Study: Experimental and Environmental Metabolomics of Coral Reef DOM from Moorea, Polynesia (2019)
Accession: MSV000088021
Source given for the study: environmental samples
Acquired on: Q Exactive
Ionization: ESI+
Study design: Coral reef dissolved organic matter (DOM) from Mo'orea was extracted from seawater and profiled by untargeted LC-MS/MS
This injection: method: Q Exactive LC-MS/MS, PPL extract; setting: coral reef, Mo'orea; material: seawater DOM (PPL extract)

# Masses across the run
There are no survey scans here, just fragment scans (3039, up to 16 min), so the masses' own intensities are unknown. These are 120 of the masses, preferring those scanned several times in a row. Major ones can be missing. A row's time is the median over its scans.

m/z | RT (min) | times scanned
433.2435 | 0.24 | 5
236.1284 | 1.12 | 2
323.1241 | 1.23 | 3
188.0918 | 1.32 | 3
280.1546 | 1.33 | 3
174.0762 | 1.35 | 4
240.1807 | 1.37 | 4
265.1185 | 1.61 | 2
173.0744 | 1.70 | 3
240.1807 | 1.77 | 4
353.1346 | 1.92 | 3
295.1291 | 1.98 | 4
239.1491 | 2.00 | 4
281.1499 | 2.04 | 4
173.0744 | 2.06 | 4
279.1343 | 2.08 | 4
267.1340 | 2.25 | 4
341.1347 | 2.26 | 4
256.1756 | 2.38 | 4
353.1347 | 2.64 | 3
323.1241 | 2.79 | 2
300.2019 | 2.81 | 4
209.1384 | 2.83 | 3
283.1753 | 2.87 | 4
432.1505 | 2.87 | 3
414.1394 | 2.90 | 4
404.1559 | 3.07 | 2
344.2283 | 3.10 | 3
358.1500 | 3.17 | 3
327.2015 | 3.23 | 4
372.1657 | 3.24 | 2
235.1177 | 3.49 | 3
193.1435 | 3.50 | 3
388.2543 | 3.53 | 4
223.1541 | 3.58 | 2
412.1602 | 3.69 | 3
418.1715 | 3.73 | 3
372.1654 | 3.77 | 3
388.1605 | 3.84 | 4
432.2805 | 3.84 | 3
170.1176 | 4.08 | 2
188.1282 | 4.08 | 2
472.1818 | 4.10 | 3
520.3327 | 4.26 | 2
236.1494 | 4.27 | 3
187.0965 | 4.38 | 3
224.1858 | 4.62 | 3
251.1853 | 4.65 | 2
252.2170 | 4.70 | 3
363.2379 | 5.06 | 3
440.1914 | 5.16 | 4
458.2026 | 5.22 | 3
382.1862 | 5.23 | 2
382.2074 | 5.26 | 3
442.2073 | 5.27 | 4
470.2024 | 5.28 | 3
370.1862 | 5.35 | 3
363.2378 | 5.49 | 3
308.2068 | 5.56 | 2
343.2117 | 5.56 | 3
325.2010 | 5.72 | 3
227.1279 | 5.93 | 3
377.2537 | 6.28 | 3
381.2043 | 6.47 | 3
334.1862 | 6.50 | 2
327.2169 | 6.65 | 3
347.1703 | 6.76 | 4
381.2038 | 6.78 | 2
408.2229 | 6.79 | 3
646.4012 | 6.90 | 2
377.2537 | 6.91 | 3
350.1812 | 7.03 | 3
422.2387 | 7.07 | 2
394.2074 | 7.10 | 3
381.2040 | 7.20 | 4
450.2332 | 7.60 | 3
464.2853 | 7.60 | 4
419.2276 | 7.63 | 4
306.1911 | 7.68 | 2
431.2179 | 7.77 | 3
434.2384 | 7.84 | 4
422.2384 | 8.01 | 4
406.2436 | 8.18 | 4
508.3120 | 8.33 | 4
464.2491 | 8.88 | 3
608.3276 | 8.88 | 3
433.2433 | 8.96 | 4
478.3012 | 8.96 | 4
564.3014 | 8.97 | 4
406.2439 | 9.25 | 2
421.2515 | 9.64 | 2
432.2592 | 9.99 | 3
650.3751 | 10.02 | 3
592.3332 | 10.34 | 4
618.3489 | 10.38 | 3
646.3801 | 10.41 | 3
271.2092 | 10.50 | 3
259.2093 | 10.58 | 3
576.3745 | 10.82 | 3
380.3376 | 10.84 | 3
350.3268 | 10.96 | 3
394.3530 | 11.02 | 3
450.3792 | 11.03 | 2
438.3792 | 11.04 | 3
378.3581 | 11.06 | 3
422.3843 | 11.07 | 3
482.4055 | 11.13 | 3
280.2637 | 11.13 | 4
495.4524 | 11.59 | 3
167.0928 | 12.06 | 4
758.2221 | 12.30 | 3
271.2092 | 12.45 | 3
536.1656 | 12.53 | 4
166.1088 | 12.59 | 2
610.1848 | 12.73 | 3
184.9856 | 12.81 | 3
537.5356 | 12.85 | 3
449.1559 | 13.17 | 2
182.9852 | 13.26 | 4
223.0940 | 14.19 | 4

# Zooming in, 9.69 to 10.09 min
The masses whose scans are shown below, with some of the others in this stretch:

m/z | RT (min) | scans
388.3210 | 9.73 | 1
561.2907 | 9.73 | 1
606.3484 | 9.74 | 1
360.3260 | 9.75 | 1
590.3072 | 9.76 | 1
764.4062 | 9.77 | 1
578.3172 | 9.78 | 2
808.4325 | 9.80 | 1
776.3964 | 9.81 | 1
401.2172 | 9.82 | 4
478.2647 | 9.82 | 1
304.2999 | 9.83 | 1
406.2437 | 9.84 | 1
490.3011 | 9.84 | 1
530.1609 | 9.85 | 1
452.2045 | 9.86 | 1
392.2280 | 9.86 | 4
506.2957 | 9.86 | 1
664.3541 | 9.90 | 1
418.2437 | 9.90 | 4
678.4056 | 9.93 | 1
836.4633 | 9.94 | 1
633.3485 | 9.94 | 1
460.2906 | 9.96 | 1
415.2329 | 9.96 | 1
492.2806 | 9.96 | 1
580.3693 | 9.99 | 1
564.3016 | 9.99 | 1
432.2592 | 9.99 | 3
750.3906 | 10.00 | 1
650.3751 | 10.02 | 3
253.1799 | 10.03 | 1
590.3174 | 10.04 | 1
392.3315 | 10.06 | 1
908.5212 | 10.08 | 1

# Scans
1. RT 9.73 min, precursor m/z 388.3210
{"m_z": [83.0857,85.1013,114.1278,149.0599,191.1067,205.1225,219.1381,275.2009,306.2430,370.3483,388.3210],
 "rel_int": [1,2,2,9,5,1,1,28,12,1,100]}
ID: Ion formula C25H42NO2+; adduct and structure open. (p = 0.99).
Annotated peaks:
- m/z 388.3210 C25H42NO2+ (precursor)
- m/z 306.2430 C19H32NO2+ (C6H10 lost)
- m/z 275.2009 C18H27O2+ (C7H15N lost)
- m/z 219.1381 C14H19O2+ (C11H23N lost)
- m/z 205.1225 C13H17O2+ (C12H25N lost)
- m/z 191.1067 C12H15O2+ (C13H27N lost)
- m/z 149.0599 C9H9O2+
- m/z 114.1278 C7H16N+
- m/z 85.1013 C6H13+

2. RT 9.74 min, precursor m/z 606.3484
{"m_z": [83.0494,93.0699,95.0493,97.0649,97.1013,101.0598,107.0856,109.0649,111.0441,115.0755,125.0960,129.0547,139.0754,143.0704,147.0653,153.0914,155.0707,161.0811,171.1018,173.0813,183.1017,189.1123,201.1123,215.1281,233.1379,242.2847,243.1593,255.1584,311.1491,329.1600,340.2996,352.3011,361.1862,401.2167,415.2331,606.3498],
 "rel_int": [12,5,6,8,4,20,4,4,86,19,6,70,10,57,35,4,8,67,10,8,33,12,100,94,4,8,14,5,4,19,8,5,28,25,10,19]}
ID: Ion C29H52NO12+, likely [M+NH4]+ of C29H48O12; structure open. (p = 0.93). Likely class: Carboxylic acids and derivatives.
Annotated peaks:
- m/z 606.3498 C29H52NO12+ (precursor)
- m/z 415.2331 C21H35O8+ (C8H17NO4 lost)
- m/z 401.2167 C20H33O8+
- m/z 361.1862 C17H29O8+
- m/z 329.1600 C16H25O7+
- m/z 311.1491 C16H23O6+
- m/z 255.1584 C14H23O4+
- m/z 243.1593 C13H23O4+
- m/z 242.2847 C16H36N+
- m/z 233.1379 C11H21O5+
- m/z 215.1281 C11H19O4+
- m/z 201.1123 C10H17O4+
- m/z 189.1123 C9H17O4+
- m/z 183.1017 C10H15O3+
- m/z 173.0813 C8H13O4+
- m/z 171.1018 C9H15O3+
- m/z 161.0811 C7H13O4+
- m/z 155.0707 C8H11O3+
- m/z 143.0704 C7H11O3+
- m/z 139.0754 C8H11O2+
- m/z 125.0960 C8H13O+
- m/z 115.0755 C6H11O2+
- m/z 111.0441 C6H7O2+
- m/z 101.0598 C5H9O2+
- m/z 97.1013 C7H13+
- m/z 97.0649 C6H9O+
- m/z 95.0493 C6H7O+
- m/z 93.0699 C7H9+
- m/z 83.0494 C5H7O+

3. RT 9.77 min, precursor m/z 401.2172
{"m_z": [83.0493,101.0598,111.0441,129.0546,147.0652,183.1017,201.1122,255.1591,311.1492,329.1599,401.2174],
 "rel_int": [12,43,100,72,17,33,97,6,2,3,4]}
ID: Ion formula C20H33O8+; adduct and structure open. (p = 1.00). Likely class: Carboxylic acids and derivatives.
Annotated peaks:
- m/z 401.2174 C20H33O8+ (precursor)
- m/z 255.1591 C14H23O4+ (C6H10O4 lost)
- m/z 201.1122 C10H17O4+
- m/z 183.1017 C10H15O3+
- m/z 111.0441 C6H7O2+
- m/z 101.0598 C5H9O2+
- m/z 83.0493 C5H7O+

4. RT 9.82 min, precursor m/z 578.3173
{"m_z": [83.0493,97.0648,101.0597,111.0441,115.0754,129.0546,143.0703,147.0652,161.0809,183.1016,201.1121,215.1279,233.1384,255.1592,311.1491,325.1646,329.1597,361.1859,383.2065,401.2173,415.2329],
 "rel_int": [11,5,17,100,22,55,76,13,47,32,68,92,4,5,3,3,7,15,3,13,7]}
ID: Ion C27H48NO12+, likely [M+NH4]+ of C27H44O12; structure open. (p = 0.97). Likely class: Carboxylic acids and derivatives.
Annotated peaks:
- m/z 415.2329 C21H35O8+ (C6H13NO4 lost)
- m/z 401.2173 C20H33O8+ (C7H15NO4 lost)
- m/z 361.1859 C17H29O8+
- m/z 329.1597 C16H25O7+
- m/z 255.1592 C14H23O4+
- m/z 215.1279 C11H19O4+
- m/z 201.1121 C10H17O4+
- m/z 183.1016 C10H15O3+
- m/z 161.0809 C7H13O4+
- m/z 143.0703 C7H11O3+
- m/z 115.0754 C6H11O2+
- m/z 111.0441 C6H7O2+
- m/z 101.0597 C5H9O2+
- m/z 97.0648 C6H9O+
- m/z 83.0493 C5H7O+
Possible structures for C27H44O12 [M+NH4]+ (probability):
- COC(=O)CCCCC(=O)OCCCCOC(=O)CCCCC(=O)OCCCCOC(=O)CCCCC(=O)O (in silico), p=0.15
- something else, p=0.85

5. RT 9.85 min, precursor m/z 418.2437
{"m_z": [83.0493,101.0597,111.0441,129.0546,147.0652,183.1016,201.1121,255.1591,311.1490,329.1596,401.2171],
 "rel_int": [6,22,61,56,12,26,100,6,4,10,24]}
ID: Level 3: C20H32O8 | [M+NH4]+ | (AA-BD)2 cylic or isomer | O=C1CCCCC(=O)OCCCCOC(=O)CCCCC(=O)OCCCCO1.
Annotated peaks:
- m/z 401.2171 C20H33O8+ (NH3 lost)
- m/z 255.1591 C14H23O4+ (C6H13NO4 lost)
- m/z 201.1121 C10H17O4+
- m/z 183.1016 C10H15O3+
- m/z 111.0441 C6H7O2+
- m/z 101.0597 C5H9O2+
- m/z 83.0493 C5H7O+

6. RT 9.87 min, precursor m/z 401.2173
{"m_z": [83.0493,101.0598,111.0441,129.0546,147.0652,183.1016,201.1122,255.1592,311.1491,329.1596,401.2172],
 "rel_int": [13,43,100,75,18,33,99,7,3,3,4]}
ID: Ion formula C20H33O8+; adduct and structure open. (p = 1.00). Likely class: Carboxylic acids and derivatives.
Annotated peaks:
- m/z 401.2172 C20H33O8+ (precursor)
- m/z 255.1592 C14H23O4+ (C6H10O4 lost)
- m/z 201.1122 C10H17O4+
- m/z 183.1016 C10H15O3+
- m/z 111.0441 C6H7O2+
- m/z 101.0598 C5H9O2+
- m/z 83.0493 C5H7O+

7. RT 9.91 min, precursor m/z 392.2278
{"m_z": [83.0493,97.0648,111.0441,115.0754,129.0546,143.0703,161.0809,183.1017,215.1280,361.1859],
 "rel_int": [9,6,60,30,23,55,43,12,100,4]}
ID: Ion C18H34NO8+, likely [M+NH4]+ of C18H30O8; structure open. (p = 1.00).
Annotated peaks:
- m/z 361.1859 C17H29O8+ (CH5N lost)
- m/z 215.1280 C11H19O4+ (C7H15NO4 lost)
- m/z 183.1017 C10H15O3+
- m/z 161.0809 C7H13O4+
- m/z 143.0703 C7H11O3+
- m/z 115.0754 C6H11O2+
- m/z 111.0441 C6H7O2+
- m/z 97.0648 C6H9O+
- m/z 83.0493 C5H7O+
Possible structures for C18H30O8 [M+NH4]+ (probability):
- COC(=O)CCCCC(=O)OCCCCOC(=O)CCCCC(=O)OC, p=0.27
- something else, p=0.73

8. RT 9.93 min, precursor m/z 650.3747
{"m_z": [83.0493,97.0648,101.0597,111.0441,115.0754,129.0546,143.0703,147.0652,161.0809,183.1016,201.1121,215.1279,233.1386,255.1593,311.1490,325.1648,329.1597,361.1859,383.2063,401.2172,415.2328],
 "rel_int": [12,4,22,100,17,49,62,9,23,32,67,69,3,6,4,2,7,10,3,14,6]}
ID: Ion C31H56NO13+, likely [M+NH4]+ of C31H52O13; structure open. (p = 0.91).
Annotated peaks:
- m/z 415.2328 C21H35O8+
- m/z 401.2172 C20H33O8+
- m/z 361.1859 C17H29O8+
- m/z 329.1597 C16H25O7+
- m/z 255.1593 C14H23O4+
- m/z 215.1279 C11H19O4+
- m/z 201.1121 C10H17O4+
- m/z 183.1016 C10H15O3+
- m/z 161.0809 C7H13O4+
- m/z 143.0703 C7H11O3+
- m/z 115.0754 C6H11O2+
- m/z 111.0441 C6H7O2+
- m/z 101.0597 C5H9O2+
- m/z 83.0493 C5H7O+

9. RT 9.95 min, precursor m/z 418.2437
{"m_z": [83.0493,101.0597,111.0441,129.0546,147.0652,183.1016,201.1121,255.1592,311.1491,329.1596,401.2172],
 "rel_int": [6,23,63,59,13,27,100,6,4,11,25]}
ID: Level 3: C20H32O8 | [M+NH4]+ | (AA-BD)2 cylic or isomer | C1(=O)CCCCC(=O)OCCCCOC(=O)CCCCC(=O)OCCCCO1.
Annotated peaks:
- m/z 401.2172 C20H33O8+ (NH3 lost)
- m/z 255.1592 C14H23O4+ (C6H13NO4 lost)
- m/z 201.1121 C10H17O4+
- m/z 183.1016 C10H15O3+
- m/z 111.0441 C6H7O2+
- m/z 101.0597 C5H9O2+
- m/z 83.0493 C5H7O+

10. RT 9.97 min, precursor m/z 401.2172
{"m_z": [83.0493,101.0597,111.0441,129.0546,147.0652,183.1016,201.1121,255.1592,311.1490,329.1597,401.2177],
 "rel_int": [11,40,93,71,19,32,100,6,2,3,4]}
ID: Ion formula C20H33O8+; adduct and structure open. (p = 1.00). Likely class: Carboxylic acids and derivatives.
Annotated peaks:
- m/z 401.2177 C20H33O8+ (precursor)
- m/z 255.1592 C14H23O4+ (C6H10O4 lost)
- m/z 201.1121 C10H17O4+
- m/z 183.1016 C10H15O3+
- m/z 111.0441 C6H7O2+
- m/z 101.0597 C5H9O2+
- m/z 83.0493 C5H7O+

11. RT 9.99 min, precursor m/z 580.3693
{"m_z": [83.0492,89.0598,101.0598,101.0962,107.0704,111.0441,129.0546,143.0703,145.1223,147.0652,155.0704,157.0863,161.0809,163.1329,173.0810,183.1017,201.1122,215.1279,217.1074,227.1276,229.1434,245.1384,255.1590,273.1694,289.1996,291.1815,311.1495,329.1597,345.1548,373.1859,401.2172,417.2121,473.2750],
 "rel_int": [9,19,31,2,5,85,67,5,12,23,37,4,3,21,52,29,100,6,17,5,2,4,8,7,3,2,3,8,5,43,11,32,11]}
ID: Ion C28H54NO11+, likely [M+NH4]+ of C28H50O11; structure open. (p = 0.99). Likely class: Carboxylic acids and derivatives.
Annotated peaks:
- m/z 273.1694 C14H25O5+
- m/z 255.1590 C14H23O4+
- m/z 227.1276 C12H19O4+
- m/z 217.1074 C10H17O5+
- m/z 215.1279 C11H19O4+
- m/z 201.1122 C10H17O4+
- m/z 183.1017 C10H15O3+
- m/z 173.0810 C8H13O4+
- m/z 163.1329 C8H19O3+
- m/z 157.0863 C8H13O3+
- m/z 155.0704 C8H11O3+
- m/z 145.1223 C8H17O2+
- m/z 143.0703 C7H11O3+
- m/z 111.0441 C6H7O2+
- m/z 107.0704 C4H11O3+
- m/z 101.0598 C5H9O2+
- m/z 89.0598 C4H9O2+
- m/z 83.0492 C5H7O+

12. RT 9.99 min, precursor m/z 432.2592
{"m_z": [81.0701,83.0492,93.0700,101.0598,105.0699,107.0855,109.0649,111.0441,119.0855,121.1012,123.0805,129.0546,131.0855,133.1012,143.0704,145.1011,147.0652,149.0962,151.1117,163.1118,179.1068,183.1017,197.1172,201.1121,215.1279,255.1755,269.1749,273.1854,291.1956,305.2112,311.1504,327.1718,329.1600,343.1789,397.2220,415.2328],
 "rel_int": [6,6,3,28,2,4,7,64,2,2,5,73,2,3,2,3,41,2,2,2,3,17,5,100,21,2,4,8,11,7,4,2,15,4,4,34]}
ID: Ion C21H38NO8+, likely [M+NH4]+ of C21H34O8; structure open. (p = 0.98).
Annotated peaks:
- m/z 415.2328 C21H35O8+ (NH3 lost)
- m/z 329.1600 C16H25O7+ (C5H13NO lost)
- m/z 305.2112 C19H29O3+
- m/z 291.1956 C18H27O3+
- m/z 273.1854 C18H25O2+
- m/z 269.1749 C15H25O4+ (C6H13NO4 lost)
- m/z 215.1279 C11H19O4+
- m/z 201.1121 C10H17O4+
- m/z 197.1172 C11H17O3+
- m/z 183.1017 C10H15O3+
- m/z 123.0805 C8H11O+
- m/z 111.0441 C6H7O2+
- m/z 109.0649 C7H9O+
- m/z 107.0855 C8H11+
- m/z 101.0598 C5H9O2+
- m/z 83.0492 C5H7O+
- m/z 81.0701 C6H9+

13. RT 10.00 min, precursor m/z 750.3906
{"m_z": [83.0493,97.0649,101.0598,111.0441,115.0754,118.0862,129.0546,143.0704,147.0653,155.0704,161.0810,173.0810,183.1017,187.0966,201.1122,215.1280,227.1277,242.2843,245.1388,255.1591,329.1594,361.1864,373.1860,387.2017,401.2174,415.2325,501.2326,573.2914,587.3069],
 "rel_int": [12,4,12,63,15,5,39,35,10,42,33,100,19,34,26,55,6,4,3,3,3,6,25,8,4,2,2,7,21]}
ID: Ion C35H60NO16+, likely [M+NH4]+ of C35H56O16; structure open. (p = 0.98). Likely class: Carboxylic acids and derivatives.
Annotated peaks:
- m/z 587.3069 C29H47O12+ (C6H13NO4 lost)
- m/z 573.2914 C28H45O12+ (C7H15NO4 lost)
- m/z 401.2174 C20H33O8+
- m/z 387.2017 C19H31O8+
- m/z 373.1860 C18H29O8+
- m/z 361.1864 C17H29O8+
- m/z 227.1277 C12H19O4+
- m/z 215.1280 C11H19O4+
- m/z 201.1122 C10H17O4+
- m/z 187.0966 C9H15O4+
- m/z 183.1017 C10H15O3+
- m/z 173.0810 C8H13O4+
- m/z 161.0810 C7H13O4+
- m/z 155.0704 C8H11O3+
- m/z 143.0704 C7H11O3+
- m/z 115.0754 C6H11O2+
- m/z 111.0441 C6H7O2+
- m/z 101.0598 C5H9O2+
- m/z 83.0493 C5H7O+

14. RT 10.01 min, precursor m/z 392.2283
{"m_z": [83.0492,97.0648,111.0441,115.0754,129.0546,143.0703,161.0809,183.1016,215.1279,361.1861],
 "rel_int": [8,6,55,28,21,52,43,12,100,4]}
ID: Ion C18H34NO8+, likely [M+NH4]+ of C18H30O8; structure open. (p = 1.00).
Annotated peaks:
- m/z 361.1861 C17H29O8+ (CH5N lost)
- m/z 215.1279 C11H19O4+ (C7H15NO4 lost)
- m/z 183.1016 C10H15O3+
- m/z 161.0809 C7H13O4+
- m/z 143.0703 C7H11O3+
- m/z 115.0754 C6H11O2+
- m/z 111.0441 C6H7O2+
- m/z 97.0648 C6H9O+
- m/z 83.0492 C5H7O+
Possible structures for C18H30O8 [M+NH4]+ (probability):
- COC(=O)CCCCC(=O)OCCCCOC(=O)CCCCC(=O)OC, p=0.27
- something else, p=0.73

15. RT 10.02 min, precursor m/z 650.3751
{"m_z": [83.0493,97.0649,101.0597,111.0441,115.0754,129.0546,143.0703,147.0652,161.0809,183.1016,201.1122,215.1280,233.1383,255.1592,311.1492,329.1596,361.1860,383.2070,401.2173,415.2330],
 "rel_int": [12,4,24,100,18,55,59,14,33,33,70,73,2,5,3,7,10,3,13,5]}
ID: Ion C31H56NO13+, likely [M+NH4]+ of C31H52O13; structure open. (p = 0.91).
Annotated peaks:
- m/z 415.2330 C21H35O8+
- m/z 401.2173 C20H33O8+
- m/z 361.1860 C17H29O8+
- m/z 329.1596 C16H25O7+
- m/z 255.1592 C14H23O4+
- m/z 215.1280 C11H19O4+
- m/z 201.1122 C10H17O4+
- m/z 183.1016 C10H15O3+
- m/z 161.0809 C7H13O4+
- m/z 143.0703 C7H11O3+
- m/z 115.0754 C6H11O2+
- m/z 111.0441 C6H7O2+
- m/z 101.0597 C5H9O2+
- m/z 83.0493 C5H7O+

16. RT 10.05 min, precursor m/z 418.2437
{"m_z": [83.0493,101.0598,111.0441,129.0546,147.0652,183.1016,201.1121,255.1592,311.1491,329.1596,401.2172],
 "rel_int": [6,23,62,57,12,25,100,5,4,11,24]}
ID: Formula C20H32O8, ion [M+NH4]+. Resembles (AA-BD)2 cylic (O=C1CCCCC(=O)OCCCCOC(=O)CCCCC(=O)OCCCCO1) but not peak for peak; possibly an isomer.
Annotated peaks:
- m/z 401.2172 C20H33O8+ (NH3 lost)
- m/z 255.1592 C14H23O4+ (C6H13NO4 lost)
- m/z 201.1121 C10H17O4+
- m/z 183.1016 C10H15O3+
- m/z 111.0441 C6H7O2+
- m/z 101.0598 C5H9O2+
- m/z 83.0493 C5H7O+

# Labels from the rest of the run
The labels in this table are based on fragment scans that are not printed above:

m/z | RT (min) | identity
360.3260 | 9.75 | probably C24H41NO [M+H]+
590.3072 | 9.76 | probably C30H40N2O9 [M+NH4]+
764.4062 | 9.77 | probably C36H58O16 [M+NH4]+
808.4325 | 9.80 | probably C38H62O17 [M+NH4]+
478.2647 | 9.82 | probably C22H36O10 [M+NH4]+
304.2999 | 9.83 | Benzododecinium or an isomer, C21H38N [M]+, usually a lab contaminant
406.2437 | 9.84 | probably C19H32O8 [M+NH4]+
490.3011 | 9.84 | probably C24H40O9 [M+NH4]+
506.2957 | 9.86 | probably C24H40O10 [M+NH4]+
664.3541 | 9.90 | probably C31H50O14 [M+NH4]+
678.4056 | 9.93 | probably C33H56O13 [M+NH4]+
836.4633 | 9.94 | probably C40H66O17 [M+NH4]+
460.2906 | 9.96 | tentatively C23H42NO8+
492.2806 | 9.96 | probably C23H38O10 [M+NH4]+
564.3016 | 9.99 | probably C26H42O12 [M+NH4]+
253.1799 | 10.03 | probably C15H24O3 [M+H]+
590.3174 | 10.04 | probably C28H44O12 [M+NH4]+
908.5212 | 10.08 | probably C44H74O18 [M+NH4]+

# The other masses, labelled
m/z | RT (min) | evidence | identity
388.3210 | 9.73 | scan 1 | C25H42NO2+
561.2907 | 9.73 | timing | probably [M+H]+ of the molecule that gives 578.3172 (C27H44O12)
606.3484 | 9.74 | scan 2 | probably C29H48O12 [M+NH4]+
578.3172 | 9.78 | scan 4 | probably C27H44O12 [M+NH4]+
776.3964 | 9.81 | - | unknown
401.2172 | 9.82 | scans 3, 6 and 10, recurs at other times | C20H33O8+ (perhaps background, or a peak's tail)
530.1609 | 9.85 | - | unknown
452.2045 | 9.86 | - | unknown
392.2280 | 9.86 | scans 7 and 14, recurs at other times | probably C18H30O8 [M+NH4]+ (perhaps background, or a peak's tail)
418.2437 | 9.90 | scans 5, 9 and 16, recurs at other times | tentatively (AA-BD)2 cylic or an isomer, C20H32O8 [M+NH4]+, usually a lab contaminant (perhaps background, or a peak's tail)
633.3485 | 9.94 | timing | probably [M+H]+ of the molecule that gives 650.3751 (C31H52O13)
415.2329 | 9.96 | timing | probably [M+H]+ of the molecule that gives 432.2592 (C21H34O8)
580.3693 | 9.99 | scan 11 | probably C28H50O11 [M+NH4]+
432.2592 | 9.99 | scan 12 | probably C21H34O8 [M+NH4]+
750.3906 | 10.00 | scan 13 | probably C35H56O16 [M+NH4]+
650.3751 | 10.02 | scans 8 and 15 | probably C31H52O13 [M+NH4]+
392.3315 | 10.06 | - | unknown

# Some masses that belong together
- At 9.78 min, 2 masses probably come from one molecule, C27H44O12: 578.3172 [M+NH4]+ and 561.2907 [M+H]+.
- At 9.99 min, 2 masses probably come from one molecule, C21H34O8: 432.2592 [M+NH4]+ and 415.2329 [M+H]+.
- At 10.02 min, 2 masses probably come from one molecule, C31H52O13: 650.3751 [M+NH4]+ and 633.3485 [M+H]+.